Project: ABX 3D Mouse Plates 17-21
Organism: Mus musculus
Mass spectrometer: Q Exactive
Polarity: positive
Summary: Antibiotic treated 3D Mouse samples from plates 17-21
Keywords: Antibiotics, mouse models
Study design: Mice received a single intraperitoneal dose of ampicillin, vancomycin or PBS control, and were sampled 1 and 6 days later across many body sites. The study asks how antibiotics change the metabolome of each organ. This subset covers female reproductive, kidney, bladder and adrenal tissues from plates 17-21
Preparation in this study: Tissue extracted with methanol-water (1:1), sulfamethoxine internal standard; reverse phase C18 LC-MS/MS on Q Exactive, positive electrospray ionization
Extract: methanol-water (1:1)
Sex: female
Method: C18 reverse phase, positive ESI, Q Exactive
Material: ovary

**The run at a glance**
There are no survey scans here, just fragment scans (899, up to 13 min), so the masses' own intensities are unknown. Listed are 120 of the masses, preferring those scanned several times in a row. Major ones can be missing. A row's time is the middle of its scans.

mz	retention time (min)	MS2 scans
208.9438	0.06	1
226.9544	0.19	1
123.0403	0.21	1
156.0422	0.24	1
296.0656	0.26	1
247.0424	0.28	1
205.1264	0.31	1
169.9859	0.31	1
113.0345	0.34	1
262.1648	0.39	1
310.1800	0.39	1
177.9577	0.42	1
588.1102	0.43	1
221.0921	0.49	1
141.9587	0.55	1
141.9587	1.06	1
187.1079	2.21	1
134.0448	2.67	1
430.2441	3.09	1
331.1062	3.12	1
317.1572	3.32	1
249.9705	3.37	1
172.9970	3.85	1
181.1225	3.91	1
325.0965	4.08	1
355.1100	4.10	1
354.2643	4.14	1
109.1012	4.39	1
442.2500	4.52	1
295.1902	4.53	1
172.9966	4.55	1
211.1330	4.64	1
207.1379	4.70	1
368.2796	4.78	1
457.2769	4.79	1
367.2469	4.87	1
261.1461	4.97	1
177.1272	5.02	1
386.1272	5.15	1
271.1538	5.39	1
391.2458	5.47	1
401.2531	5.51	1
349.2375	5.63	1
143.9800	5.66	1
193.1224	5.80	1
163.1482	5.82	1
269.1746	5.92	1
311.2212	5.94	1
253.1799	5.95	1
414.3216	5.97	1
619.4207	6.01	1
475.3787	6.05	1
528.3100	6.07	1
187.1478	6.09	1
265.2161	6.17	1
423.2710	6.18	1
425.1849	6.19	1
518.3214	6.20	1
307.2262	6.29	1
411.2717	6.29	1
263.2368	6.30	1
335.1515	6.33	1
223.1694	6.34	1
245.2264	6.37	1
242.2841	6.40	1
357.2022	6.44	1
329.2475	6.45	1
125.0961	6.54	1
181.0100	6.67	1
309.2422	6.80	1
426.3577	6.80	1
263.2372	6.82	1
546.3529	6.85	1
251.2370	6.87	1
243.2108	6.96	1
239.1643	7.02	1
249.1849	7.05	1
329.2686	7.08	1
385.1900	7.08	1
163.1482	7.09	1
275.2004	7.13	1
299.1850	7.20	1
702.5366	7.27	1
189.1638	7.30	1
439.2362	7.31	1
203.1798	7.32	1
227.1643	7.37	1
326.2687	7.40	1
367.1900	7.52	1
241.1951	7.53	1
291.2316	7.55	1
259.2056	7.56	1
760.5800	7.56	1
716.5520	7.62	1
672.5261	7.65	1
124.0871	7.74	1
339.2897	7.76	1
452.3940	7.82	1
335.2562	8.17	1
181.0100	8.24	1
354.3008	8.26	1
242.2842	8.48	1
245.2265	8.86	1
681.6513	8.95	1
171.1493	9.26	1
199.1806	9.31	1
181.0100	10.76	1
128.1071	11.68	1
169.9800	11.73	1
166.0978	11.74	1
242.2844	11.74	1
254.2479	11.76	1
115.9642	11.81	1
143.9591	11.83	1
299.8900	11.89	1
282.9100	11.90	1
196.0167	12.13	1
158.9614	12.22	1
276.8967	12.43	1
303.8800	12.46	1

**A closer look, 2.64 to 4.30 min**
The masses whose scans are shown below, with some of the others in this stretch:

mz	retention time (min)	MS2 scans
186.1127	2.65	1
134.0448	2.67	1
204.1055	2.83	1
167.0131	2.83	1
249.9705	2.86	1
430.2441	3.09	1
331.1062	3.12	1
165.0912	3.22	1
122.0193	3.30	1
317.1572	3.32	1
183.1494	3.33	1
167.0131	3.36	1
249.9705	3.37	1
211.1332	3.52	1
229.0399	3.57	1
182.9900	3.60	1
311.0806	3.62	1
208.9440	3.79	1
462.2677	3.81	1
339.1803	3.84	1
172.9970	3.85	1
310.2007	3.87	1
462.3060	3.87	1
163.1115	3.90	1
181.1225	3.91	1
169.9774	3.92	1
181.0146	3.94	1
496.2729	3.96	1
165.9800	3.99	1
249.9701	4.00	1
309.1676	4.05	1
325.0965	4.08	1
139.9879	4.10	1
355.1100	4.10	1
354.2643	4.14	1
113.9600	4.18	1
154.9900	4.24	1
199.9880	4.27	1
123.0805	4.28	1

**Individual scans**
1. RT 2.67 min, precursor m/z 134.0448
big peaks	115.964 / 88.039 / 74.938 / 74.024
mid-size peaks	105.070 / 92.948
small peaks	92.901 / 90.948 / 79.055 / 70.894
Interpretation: C4H7NO4, seen as [M+H]+; assigned to Aspartic acid, NC(CC(=O)O)C(=O)O.

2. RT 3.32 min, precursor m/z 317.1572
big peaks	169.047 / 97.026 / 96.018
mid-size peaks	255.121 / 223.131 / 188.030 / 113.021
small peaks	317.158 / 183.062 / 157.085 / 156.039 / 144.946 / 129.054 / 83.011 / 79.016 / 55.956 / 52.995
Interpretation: Tentative formulas, best first: C13H26NaO7+ 0.36.

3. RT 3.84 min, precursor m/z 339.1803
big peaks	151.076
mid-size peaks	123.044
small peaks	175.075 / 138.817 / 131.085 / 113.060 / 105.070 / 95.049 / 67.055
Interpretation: Tentative composition C18H27O6+.
Fragment ions:
m/z 67.055 C5H7+
m/z 95.049 C6H7O+
m/z 105.070 C8H9+
m/z 113.060 C6H9O2+
m/z 123.044 C7H7O2+
m/z 131.085 C10H11+
m/z 151.076 C9H11O2+
m/z 175.075 C11H11O2+

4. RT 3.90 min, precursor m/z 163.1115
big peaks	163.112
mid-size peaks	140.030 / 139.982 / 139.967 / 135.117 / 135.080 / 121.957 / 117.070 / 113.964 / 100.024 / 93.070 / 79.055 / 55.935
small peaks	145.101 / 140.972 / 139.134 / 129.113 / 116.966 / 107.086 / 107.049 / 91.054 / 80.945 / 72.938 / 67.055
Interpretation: Composition C11H15O+; not identified further. A better scan would help confirm this.

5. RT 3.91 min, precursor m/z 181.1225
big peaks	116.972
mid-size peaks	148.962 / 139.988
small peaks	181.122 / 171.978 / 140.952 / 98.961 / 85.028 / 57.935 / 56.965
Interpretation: Tentative composition C11H17O2+. This ion alone may not settle the call. Some main peaks are unassigned, so the spectrum may be mixed.

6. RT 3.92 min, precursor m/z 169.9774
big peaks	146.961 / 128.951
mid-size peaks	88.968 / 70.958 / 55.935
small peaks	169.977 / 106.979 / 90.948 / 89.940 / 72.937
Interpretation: Likely inorganic or metal-containing ion.

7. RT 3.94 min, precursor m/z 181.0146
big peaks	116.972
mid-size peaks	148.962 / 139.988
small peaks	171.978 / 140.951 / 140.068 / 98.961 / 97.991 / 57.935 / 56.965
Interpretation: Likely inorganic or metal-containing ion.

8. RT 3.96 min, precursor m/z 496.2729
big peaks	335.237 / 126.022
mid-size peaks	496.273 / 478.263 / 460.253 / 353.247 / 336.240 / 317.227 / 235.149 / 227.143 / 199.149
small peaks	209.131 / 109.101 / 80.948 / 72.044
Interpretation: Tentatively 7-oxo-taurodeoxycholate, CC(CCC(=O)NCCS(=O)(=O)O)C1CCC2C3C(=O)CC4CC(O)CCC4(C)C3CC(O)C12C or a related isomer (C26H43NO7S, [M+H-H2O]+). Class: Steroids and steroid derivatives.
Chance of each structure:
7-oxo-taurodeoxycholate, CC(CCC(=O)NCCS(=O)(=O)O)C1CCC2C3C(=O)CC4CC(O)CCC4(C)C3CC(O)C12C as [M+H-H2O]+ 28%
CC(CCC(=O)NCCS(=O)(=O)O)C1CCC2C3=CCC4CC(O)CCC4(C)C3CC(=O)C21C as [M+H]+ (in silico) 9%
other 63%
Fragment ions:
m/z 72.044 C3H6NO+
m/z 109.101 C8H13+
m/z 126.022 C2H8NO3S+
m/z 199.149 C15H19+
m/z 227.143 C16H19O+
m/z 235.149 C18H19+
m/z 317.227 C24H29+
m/z 335.237 C24H31O+
m/z 353.247 C24H33O2+
m/z 460.253 C26H38NO4S+
m/z 478.263 C26H40NO5S+
m/z 496.273 C26H42NO6S+ (precursor)

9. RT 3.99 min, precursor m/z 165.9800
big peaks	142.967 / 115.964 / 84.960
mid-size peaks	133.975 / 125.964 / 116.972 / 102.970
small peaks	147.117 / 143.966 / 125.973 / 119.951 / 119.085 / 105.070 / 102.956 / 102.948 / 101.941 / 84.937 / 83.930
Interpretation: Likely inorganic or metal-containing ion.

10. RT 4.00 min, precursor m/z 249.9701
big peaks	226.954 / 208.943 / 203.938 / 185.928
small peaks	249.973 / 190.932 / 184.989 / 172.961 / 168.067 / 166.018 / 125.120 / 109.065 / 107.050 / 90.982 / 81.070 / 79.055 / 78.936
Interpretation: Likely inorganic or metal-containing ion.

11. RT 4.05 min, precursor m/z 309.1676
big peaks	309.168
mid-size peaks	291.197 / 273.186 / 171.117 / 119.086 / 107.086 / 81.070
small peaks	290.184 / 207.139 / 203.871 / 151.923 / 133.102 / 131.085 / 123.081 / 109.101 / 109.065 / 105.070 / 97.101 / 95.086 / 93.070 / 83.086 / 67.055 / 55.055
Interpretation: Tentative composition C15H26NaO5+. This spectrum alone may not be enough to confirm it.
Fragment ions:
m/z 55.055 C4H7+
m/z 67.055 C5H7+
m/z 81.070 C6H9+
m/z 83.086 C6H11+
m/z 93.070 C7H9+
m/z 95.086 C7H11+
m/z 97.101 C7H13+
m/z 105.070 C8H9+
m/z 107.086 C8H11+
m/z 109.065 C7H9O+
m/z 109.101 C8H13+
m/z 119.086 C9H11+
m/z 123.081 C8H11O+
m/z 131.085 C10H11+
m/z 133.102 C10H13+
m/z 171.117 C13H15+
m/z 207.139 C13H19O2+
m/z 309.168 C15H26NaO5+ (precursor)

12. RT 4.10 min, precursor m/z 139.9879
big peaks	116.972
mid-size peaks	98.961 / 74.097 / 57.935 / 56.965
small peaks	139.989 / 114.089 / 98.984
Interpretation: Likely inorganic or metal-containing ion.

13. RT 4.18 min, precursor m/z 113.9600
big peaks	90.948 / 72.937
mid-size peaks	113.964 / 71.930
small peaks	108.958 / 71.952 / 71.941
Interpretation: Likely inorganic or metal-containing ion.

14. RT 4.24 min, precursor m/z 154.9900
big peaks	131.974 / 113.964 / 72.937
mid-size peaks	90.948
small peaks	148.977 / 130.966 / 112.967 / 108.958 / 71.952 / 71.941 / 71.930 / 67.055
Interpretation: Likely inorganic or metal-containing ion.

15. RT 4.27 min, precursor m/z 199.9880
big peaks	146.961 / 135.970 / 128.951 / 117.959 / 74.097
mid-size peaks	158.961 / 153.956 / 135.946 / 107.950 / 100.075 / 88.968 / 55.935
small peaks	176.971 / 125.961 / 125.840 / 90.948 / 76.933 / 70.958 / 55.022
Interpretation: Likely inorganic or metal-containing ion.

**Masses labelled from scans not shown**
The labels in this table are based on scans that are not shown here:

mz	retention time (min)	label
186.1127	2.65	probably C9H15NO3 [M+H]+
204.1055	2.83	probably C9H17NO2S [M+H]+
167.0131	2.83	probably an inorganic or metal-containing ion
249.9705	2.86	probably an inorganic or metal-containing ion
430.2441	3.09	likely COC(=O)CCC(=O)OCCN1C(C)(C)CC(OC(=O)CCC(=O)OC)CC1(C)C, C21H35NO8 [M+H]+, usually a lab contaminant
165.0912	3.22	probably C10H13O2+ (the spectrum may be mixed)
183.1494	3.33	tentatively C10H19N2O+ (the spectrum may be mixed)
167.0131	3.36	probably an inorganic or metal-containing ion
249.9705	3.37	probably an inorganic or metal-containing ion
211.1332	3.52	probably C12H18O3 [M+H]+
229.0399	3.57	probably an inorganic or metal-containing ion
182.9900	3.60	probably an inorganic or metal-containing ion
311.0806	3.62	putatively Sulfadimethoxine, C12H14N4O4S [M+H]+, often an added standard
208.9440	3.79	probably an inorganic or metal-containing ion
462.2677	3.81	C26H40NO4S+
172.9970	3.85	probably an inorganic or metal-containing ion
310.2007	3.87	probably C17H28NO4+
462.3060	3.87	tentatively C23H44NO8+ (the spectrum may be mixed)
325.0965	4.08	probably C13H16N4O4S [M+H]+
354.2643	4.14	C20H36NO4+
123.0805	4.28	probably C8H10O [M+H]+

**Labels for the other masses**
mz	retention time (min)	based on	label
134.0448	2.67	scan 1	likely Aspartic acid, C4H7NO4 [M+H]+
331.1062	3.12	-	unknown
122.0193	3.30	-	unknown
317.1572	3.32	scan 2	unknown
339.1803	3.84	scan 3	tentatively C18H27O6+
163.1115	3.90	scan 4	probably C11H15O+
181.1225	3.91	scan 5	tentatively C11H17O2+ (the spectrum may be mixed)
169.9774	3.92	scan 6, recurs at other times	probably an inorganic or metal-containing ion (perhaps background, or a peak's tail)
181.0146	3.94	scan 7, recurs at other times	probably an inorganic or metal-containing ion (perhaps background, or a peak's tail)
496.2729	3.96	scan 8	tentatively 7-oxo-taurodeoxycholate or an isomer, C26H43NO7S [M+H-H2O]+
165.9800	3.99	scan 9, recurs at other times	probably an inorganic or metal-containing ion (perhaps background, or a peak's tail)
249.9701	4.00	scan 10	probably an inorganic or metal-containing ion
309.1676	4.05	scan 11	tentatively C15H26NaO5+
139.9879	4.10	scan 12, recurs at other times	probably an inorganic or metal-containing ion (perhaps background, or a peak's tail)
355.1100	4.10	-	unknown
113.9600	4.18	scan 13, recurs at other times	probably an inorganic or metal-containing ion (perhaps background, or a peak's tail)
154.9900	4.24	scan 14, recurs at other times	probably an inorganic or metal-containing ion (perhaps background, or a peak's tail)
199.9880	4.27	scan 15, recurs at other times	probably an inorganic or metal-containing ion (perhaps background, or a peak's tail)